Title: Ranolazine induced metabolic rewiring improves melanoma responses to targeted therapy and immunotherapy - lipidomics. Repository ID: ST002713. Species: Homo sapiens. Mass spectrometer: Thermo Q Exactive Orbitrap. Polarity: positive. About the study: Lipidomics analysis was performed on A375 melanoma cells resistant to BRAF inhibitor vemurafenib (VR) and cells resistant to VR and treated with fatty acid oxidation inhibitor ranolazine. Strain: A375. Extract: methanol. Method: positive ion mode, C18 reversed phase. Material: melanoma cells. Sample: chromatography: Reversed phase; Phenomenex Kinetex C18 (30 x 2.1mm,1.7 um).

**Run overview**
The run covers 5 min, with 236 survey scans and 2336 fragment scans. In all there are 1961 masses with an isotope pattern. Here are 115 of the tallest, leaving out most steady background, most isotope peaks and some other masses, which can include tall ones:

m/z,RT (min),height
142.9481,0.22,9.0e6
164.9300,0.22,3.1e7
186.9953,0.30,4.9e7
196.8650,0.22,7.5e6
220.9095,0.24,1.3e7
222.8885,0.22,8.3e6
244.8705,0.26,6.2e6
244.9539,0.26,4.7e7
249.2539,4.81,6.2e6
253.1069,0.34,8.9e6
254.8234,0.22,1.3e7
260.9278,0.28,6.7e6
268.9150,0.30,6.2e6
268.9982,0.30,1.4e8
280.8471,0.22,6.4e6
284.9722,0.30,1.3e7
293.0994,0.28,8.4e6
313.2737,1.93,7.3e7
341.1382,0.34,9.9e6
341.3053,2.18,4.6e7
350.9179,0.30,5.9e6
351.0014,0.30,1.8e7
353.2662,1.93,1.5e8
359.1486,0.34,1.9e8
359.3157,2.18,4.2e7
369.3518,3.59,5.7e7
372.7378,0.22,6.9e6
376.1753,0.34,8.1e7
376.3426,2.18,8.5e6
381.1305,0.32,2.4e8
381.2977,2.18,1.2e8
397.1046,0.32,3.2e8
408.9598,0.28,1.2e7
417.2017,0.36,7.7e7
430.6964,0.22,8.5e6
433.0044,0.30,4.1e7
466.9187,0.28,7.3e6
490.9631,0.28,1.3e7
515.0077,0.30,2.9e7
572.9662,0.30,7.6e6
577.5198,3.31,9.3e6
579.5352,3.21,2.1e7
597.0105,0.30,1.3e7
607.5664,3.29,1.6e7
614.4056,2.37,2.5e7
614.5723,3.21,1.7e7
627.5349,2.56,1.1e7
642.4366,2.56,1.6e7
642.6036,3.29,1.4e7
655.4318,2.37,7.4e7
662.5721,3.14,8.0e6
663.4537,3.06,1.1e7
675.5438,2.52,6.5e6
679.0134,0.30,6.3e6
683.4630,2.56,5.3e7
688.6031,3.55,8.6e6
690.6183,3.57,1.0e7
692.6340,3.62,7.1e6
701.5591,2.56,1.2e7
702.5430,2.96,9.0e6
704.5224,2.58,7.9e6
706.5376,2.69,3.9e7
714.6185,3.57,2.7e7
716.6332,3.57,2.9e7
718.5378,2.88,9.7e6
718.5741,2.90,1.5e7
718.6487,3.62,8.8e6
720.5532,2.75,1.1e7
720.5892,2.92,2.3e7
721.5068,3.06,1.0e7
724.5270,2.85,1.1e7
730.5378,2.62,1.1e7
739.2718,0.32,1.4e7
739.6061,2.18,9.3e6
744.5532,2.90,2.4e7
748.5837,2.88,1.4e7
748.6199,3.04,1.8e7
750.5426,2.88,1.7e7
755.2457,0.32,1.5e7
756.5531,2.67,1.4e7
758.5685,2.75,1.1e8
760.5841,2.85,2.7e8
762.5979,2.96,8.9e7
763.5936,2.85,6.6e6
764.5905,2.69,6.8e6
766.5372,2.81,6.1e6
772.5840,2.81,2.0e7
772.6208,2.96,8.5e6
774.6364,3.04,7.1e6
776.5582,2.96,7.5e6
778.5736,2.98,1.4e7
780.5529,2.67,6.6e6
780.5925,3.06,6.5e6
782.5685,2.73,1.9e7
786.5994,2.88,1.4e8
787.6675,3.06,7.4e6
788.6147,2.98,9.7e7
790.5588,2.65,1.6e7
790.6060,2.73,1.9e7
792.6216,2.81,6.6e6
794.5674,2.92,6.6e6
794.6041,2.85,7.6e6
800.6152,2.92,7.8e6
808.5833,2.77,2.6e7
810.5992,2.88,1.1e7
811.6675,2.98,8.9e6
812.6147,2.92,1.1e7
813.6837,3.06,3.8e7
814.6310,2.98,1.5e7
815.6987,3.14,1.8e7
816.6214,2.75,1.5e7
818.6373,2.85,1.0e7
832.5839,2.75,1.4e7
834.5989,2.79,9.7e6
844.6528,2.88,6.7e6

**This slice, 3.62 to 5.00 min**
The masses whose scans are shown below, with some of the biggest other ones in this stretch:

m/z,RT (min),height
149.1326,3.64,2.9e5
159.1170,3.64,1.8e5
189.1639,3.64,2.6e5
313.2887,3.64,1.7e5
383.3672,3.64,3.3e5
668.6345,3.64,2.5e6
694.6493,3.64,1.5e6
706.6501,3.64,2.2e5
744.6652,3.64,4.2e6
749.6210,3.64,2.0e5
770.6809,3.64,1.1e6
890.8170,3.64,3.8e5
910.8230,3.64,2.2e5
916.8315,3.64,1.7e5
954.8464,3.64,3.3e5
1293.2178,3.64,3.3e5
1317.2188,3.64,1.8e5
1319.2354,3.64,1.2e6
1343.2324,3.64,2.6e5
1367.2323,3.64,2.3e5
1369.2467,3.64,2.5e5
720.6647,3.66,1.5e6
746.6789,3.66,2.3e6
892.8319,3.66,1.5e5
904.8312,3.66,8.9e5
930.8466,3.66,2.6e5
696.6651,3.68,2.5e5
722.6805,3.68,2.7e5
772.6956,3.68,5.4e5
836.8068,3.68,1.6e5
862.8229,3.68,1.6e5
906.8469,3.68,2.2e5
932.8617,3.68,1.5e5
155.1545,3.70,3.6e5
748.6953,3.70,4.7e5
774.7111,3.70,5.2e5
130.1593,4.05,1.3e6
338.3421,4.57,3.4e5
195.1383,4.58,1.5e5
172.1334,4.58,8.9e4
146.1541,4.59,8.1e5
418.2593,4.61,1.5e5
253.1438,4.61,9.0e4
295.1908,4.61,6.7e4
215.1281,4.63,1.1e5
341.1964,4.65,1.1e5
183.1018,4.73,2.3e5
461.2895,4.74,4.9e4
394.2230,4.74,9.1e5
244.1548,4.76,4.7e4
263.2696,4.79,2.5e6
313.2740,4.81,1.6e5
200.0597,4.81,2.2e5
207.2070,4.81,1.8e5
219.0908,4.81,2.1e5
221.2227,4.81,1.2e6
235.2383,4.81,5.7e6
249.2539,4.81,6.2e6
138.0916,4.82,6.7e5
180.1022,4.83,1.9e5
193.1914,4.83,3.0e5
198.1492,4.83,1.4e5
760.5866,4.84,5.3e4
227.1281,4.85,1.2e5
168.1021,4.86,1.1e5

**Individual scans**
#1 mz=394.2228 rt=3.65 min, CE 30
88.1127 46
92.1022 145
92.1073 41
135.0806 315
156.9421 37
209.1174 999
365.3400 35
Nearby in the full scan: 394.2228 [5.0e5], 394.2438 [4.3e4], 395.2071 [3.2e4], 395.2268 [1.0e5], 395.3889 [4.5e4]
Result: Tentatively Bisphenol A bis(2,3-dihydroxypropyl) ether, CC(C)(c1ccc(OCC(O)CO)cc1)c1ccc(OCC(O)CO)cc1 (C21H28O6, [M+NH4]+).

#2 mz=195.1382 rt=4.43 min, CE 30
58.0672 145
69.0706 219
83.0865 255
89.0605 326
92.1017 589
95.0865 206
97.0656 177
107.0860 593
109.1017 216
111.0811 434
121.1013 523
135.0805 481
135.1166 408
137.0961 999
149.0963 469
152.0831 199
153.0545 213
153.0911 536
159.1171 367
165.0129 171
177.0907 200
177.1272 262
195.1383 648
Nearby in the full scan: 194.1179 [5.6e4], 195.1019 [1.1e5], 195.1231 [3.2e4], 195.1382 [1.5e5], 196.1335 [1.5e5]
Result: C12H19O2+; most likely C12H18O2 as [M+H]+. No structure assigned. Likely class: Lactones.
Peaks:
69.0706: C5H9+
83.0865: C6H11+
95.0865: C7H11+
97.0656: C6H9O+
107.0860: C8H11+
109.1017: C8H13+
111.0811: C7H11O+
121.1013: C9H13+
135.0805: C9H11O+
137.0961: C9H13O+
149.0963: C10H13O+
152.0831: C9H12O2+•
153.0911: C9H13O2+
159.1171: C12H15+
195.1383: C12H19O2+ (precursor)
Structure candidates for C12H18O2 [M+H]+, most likely first:
C=C(C)C1CC=C(C)C(OC(C)=O)C1, p=0.30
something else, p=0.70

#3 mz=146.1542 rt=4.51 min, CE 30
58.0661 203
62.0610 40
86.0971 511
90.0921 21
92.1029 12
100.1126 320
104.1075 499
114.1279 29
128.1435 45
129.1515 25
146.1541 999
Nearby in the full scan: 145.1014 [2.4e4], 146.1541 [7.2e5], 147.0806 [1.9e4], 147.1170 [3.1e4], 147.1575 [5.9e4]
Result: C8H20NO+; most likely C8H19NO as [M+H]+. No structure assigned. Likely class: Organonitrogen compounds.
Peaks:
58.0661: C3H8N+
62.0610: C2H8NO+
86.0971: C5H12N+
90.0921: C4H12NO+
100.1126: C6H14N+
104.1075: C5H14NO+
114.1279: C7H16N+
128.1435: C8H18N+
146.1541: C8H20NO+ (precursor)
Structure candidates for C8H19NO [M+H]+, most likely first:
N-ethyl-N-propylpropan-1-amine oxide, CCC[N+]([O-])(CC)CCC, p=0.31
CCCC[N+](C)([O-])CCC (in silico), p=0.06
something else, p=0.63

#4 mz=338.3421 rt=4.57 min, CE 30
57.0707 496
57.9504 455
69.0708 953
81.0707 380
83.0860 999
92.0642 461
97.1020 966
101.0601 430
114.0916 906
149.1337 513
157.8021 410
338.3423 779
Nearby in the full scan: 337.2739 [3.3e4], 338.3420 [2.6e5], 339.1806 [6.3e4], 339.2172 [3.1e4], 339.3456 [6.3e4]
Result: The ion is C22H44NO+.
Peaks:
57.0707: C4H9+
69.0708: C5H9+
81.0707: C6H9+
83.0860: C6H11+
97.1020: C7H13+
114.0916: C6H12NO+
149.1337: C11H17+
338.3423: C22H44NO+ (precursor)
Structure candidates for C22H43NO [M+H]+, most likely first:
1-hexadecylazepan-2-one, CCCCCCCCCCCCCCCCN1CCCCCC1=O, p=0.06
something else, p=0.94

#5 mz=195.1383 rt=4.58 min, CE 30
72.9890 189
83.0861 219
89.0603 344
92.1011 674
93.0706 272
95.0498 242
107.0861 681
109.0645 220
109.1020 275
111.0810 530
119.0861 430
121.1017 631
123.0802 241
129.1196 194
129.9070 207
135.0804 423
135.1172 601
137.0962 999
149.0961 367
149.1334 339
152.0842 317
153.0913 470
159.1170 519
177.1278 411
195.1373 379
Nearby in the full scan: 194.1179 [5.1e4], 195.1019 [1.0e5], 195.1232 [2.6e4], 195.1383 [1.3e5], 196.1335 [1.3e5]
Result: The ion is C12H19O2+.
Peaks:
83.0861: C6H11+
93.0706: C7H9+
95.0498: C6H7O+
107.0861: C8H11+
109.0645: C7H9O+
109.1020: C8H13+
111.0810: C7H11O+
119.0861: C9H11+
121.1017: C9H13+
123.0802: C8H11O+
135.0804: C9H11O+
135.1172: C10H15+
137.0962: C9H13O+
149.0961: C10H13O+
149.1334: C11H17+
152.0842: C9H12O2+•
153.0913: C9H13O2+
159.1170: C12H15+
177.1278: C12H17O+
195.1373: C12H19O2+ (precursor)

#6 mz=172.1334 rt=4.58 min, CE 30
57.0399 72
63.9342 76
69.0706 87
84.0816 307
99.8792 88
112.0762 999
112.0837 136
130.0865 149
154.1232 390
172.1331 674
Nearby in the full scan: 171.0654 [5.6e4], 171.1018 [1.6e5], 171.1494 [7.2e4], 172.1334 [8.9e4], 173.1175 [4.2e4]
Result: C9H18NO2+; most likely C9H17NO2 as [M+H]+. No structure assigned.
Peaks:
69.0706: C5H9+
84.0816: C5H10N+
112.0762: C6H10NO+
130.0865: C6H12NO2+
154.1232: C9H16NO+
172.1331: C9H18NO2+ (precursor)

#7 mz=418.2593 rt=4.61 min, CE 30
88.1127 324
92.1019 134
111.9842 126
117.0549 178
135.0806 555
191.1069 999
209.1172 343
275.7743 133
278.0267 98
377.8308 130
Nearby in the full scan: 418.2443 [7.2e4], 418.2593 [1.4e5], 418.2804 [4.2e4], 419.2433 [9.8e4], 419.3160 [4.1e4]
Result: The ion is C24H36NO5+. Likely class: Benzene and substituted derivatives.
Peaks:
117.0549: C5H9O3+
135.0806: C9H11O+
191.1069: C12H15O2+

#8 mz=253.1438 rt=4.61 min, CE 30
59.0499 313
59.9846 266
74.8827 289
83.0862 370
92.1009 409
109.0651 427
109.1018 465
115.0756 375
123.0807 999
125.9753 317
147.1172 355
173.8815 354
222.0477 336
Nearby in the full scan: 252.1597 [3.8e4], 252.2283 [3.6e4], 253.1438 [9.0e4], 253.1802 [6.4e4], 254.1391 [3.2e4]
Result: The ion is C14H21O4+. This scan alone may not settle the call. The spectrum may be mixed.
Peaks:
59.0499: C3H7O+
83.0862: C6H11+
109.0651: C7H9O+
109.1018: C8H13+
115.0756: C6H11O2+
123.0807: C8H11O+
147.1172: C11H15+

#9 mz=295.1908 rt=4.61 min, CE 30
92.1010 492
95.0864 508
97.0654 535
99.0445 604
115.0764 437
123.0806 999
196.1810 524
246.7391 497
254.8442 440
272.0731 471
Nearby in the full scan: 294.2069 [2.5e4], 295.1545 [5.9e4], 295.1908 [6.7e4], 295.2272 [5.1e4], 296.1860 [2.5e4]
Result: Ion formula probably C17H27O4+. The spectrum may be mixed.
Peaks:
95.0864: C7H11+
97.0654: C6H9O+
99.0445: C5H7O2+
115.0764: C6H11O2+
123.0806: C8H11O+
Structure candidates for C17H26O4 [M+H]+, most likely first:
CCC1OC(=O)C(C)C(=O)C(C)CC(C)C(=O)C=CC1C, p=0.12
something else, p=0.88

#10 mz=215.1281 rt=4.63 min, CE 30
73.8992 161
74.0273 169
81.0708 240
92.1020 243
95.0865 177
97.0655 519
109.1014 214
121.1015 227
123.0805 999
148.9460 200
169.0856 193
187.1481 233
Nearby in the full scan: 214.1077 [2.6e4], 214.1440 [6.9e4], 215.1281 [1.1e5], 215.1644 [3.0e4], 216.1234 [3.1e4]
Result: C11H19O4+; most likely C11H18O4 as [M+H]+. No structure assigned.
Peaks:
81.0708: C6H9+
95.0865: C7H11+
97.0655: C6H9O+
109.1014: C8H13+
121.1015: C9H13+
123.0805: C8H11O+

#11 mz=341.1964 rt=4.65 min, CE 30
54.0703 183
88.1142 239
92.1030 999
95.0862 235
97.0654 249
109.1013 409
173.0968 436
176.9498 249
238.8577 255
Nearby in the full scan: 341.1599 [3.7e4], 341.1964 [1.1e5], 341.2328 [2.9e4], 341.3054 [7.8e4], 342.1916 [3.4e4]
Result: Ion formula probably C18H29O6+. The call may need more than this one scan. Much of the strong signal is not assigned to this ion. The spectrum may be mixed.

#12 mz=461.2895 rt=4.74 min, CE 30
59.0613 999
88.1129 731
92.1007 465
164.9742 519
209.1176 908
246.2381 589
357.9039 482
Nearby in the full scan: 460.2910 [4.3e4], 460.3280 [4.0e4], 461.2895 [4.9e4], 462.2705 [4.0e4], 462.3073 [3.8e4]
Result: Ion formula probably C27H41O6+. This ion alone may not settle the call. Much of the strong signal is not assigned to this ion.

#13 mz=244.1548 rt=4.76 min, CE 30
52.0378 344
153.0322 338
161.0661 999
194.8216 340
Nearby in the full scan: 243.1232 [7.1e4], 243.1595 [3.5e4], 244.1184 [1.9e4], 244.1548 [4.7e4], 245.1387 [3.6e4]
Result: Ion formula probably C12H22NO4+. This ion alone may not settle the call. Much of the strong signal is not assigned to this ion. The spectrum may be mixed.

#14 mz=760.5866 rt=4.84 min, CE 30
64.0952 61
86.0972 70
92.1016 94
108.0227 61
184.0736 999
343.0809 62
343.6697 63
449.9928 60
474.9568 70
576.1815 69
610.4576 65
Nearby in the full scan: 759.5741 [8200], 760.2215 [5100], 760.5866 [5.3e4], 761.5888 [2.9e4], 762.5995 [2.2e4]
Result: Fragments are those of a phosphatidylcholine. Mass fits PC 34:1, C42H82NO8P, as [M+H]+. Only the total of carbons and double bonds is known.
Peaks:
86.0972: C5H12N+
184.0736: C5H15NO4P+

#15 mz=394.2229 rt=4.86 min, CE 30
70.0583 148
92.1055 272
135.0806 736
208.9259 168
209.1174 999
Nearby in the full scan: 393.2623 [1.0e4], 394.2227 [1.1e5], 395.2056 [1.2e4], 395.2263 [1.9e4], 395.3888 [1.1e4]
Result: Tentatively Bisphenol A bis(2,3-dihydroxypropyl) ether, CC(C)(c1ccc(OCC(O)CO)cc1)c1ccc(OCC(O)CO)cc1 (C21H28O6, [M+NH4]+).

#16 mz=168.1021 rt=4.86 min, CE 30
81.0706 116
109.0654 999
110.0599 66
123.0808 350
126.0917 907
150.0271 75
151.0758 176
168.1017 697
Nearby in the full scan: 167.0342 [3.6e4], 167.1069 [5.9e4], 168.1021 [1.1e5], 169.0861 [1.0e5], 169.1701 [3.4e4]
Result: C9H14NO2+; most likely C9H13NO2 as [M+H]+. No structure assigned.
Peaks:
81.0706: C6H9+
109.0654: C7H9O+
110.0599: C6H8NO+
123.0808: C8H11O+
126.0917: C7H12NO+
151.0758: C9H11O2+
168.1017: C9H14NO2+ (precursor)
Structure candidates, most likely first:
Azaspirodecanedione, O=C1CC2(CCCC2)CC(=O)N1 as [M+H]+, p=0.30
p-Tolyl acetate, CC(=O)Oc1ccc(C)cc1 as [M+NH4]+, p=0.12
o-Tolyl acetate, CC(=O)Oc1ccccc1C as [M+NH4]+, p=0.04
something else, p=0.54

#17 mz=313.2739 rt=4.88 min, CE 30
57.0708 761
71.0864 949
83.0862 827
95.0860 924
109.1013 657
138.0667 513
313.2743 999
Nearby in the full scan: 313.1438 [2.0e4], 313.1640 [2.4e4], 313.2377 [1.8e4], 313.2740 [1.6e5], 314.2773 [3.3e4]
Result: The ion is C19H37O3+.
Peaks:
57.0708: C4H9+
71.0864: C5H11+
83.0862: C6H11+
95.0860: C7H11+
109.1013: C8H13+
313.2743: C19H37O3+ (precursor)

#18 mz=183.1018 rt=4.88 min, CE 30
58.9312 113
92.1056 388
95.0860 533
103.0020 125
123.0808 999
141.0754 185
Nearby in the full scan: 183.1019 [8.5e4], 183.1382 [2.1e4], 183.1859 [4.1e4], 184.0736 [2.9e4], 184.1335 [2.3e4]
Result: The ion is C10H15O3+. This scan alone may not settle the call. The spectrum may be mixed.
Peaks:
95.0860: C7H11+
123.0808: C8H11O+
Structure candidates for C10H14O3 [M+H]+, most likely first:
methyl 2,6-dimethyl-4-oxocyclohex-2-ene-1-carboxylate, COC(=O)C1C(C)=CC(=O)CC1C, p=0.25
methyl 2,3-dimethyl-4-oxocyclohex-2-ene-1-carboxylate, COC(=O)C1CCC(=O)C(C)=C1C, p=0.05
(1,4-dimethyl-2-oxocyclohex-3-en-1-yl) acetate, CC(=O)OC1(C)CCC(C)=CC1=O, p=0.04
something else, p=0.66

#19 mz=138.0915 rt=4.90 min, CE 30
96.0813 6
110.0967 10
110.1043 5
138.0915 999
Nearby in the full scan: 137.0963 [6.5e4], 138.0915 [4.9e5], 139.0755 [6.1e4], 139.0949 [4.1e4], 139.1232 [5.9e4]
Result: Ion formula probably C8H12NO+.
Peaks:
96.0813: C6H10N+
110.0967: C7H12N+
138.0915: C8H12NO+ (precursor)

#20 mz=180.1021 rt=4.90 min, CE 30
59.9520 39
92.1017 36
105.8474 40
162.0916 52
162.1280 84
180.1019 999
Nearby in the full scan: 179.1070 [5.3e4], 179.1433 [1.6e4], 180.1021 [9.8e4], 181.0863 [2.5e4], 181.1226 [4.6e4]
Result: The ion is C10H14NO2+.

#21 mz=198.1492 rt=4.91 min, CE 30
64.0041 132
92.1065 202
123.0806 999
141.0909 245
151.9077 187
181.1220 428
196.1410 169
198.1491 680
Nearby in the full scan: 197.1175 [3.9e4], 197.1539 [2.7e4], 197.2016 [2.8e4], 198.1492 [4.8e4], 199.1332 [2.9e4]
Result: The ion is C11H20NO2+. This scan alone may not settle the call.
Peaks:
123.0806: C8H11O+
141.0909: C8H13O2+
198.1491: C11H20NO2+ (precursor)

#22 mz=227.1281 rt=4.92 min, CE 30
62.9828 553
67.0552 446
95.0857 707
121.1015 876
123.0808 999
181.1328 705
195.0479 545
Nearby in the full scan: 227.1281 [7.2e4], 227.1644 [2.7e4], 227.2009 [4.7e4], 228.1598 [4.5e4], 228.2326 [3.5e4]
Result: Ion formula probably C12H19O4+. The spectrum may be mixed.
Peaks:
67.0552: C5H7+
95.0857: C7H11+
121.1015: C9H13+
123.0808: C8H11O+
Structure candidates for C12H18O4 [M+H]+, most likely first:
3,7-Dimethyl-2E,6E-decadien-1,10-dioic acid, CC(=CC(=O)O)CCC=C(C)CCC(=O)O, p=0.13
1-methyl-2,6,11-trioxatricyclo[8.4.0.03,7]tetradecan-5-one, CC12CCCOC1CCC1OC(=O)CC1O2, p=0.04
something else, p=0.83

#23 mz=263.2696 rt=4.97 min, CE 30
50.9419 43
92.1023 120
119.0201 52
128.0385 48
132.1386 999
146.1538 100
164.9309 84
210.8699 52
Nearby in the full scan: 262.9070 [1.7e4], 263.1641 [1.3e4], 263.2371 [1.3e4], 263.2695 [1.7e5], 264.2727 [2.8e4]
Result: Ion formula probably C14H35N2O2+.
Peaks:
132.1386: C7H18NO+
146.1538: C8H20NO+

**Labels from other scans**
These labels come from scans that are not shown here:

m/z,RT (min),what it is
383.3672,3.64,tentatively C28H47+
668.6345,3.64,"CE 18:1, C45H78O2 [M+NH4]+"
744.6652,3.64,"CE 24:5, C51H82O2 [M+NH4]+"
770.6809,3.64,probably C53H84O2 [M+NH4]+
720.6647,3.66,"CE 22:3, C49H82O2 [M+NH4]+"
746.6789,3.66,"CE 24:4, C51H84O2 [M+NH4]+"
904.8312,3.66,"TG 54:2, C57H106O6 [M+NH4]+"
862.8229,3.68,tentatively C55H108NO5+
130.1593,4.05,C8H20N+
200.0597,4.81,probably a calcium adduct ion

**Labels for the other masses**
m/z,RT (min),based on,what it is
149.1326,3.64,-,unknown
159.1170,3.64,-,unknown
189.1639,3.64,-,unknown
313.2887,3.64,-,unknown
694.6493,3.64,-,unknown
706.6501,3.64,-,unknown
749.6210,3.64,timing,probably [M+Na]+ of the molecule that gives 744.6652 (CE 24:5)
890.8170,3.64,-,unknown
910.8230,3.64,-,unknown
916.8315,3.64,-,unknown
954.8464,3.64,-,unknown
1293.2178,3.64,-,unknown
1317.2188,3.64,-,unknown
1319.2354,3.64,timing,probably [2M+NH4]+ of the molecule that gives 668.6345 (CE 18:1)
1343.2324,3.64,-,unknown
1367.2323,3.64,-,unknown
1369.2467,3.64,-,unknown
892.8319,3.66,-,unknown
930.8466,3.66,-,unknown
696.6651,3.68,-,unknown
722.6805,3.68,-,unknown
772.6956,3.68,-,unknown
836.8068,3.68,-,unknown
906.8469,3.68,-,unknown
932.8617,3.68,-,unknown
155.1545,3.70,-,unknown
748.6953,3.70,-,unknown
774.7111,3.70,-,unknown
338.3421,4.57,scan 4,C22H44NO+
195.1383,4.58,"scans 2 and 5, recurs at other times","probably C12H18O2 [M+H]+ (perhaps background, or a peak's tail)"
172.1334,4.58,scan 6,probably C9H17NO2 [M+H]+
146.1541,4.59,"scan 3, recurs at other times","probably C8H19NO [M+H]+ (perhaps background, or a peak's tail)"
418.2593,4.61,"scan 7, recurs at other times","C24H36NO5+ (perhaps background, or a peak's tail)"
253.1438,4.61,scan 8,probably C14H21O4+ (the spectrum may be mixed)
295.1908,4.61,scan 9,tentatively C17H27O4+ (the spectrum may be mixed)
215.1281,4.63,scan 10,probably C11H18O4 [M+H]+
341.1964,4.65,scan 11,tentatively C18H29O6+ (the spectrum may be mixed)
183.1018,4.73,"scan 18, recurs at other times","probably C10H15O3+ (the spectrum may be mixed) (perhaps background, or a peak's tail)"
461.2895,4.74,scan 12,tentatively C27H41O6+ (the spectrum may be mixed)
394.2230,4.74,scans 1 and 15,"tentatively Bisphenol A bis(2,3-dihydroxypropyl) ether, C21H28O6 [M+NH4]+, usually a lab contaminant"
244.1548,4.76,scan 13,tentatively C12H22NO4+ (the spectrum may be mixed)
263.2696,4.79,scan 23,tentatively C14H35N2O2+
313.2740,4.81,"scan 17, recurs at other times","C19H37O3+ (perhaps background, or a peak's tail)"
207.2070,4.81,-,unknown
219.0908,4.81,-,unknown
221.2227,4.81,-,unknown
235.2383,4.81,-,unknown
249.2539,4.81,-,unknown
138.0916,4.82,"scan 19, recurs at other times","tentatively C8H12NO+ (perhaps background, or a peak's tail)"
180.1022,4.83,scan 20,probably C10H14NO2+
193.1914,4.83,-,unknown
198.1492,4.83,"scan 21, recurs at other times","probably C11H20NO2+ (perhaps background, or a peak's tail)"
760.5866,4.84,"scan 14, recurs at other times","PC 34:1, C42H82NO8P [M+H]+ (perhaps background, or a peak's tail)"
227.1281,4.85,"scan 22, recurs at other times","tentatively C12H19O4+ (the spectrum may be mixed) (perhaps background, or a peak's tail)"
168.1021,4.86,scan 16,probably C9H13NO2 [M+H]+

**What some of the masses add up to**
- At 3.64 min, 2 masses probably come from one molecule, CE 24:5 (C51H82O2): 744.6652 [M+NH4]+ and 749.6210 [M+Na]+.
- At 3.64 min, 2 masses probably come from one molecule, CE 18:1 (C45H78O2): 668.6345 [M+NH4]+ and 1319.2354 [2M+NH4]+.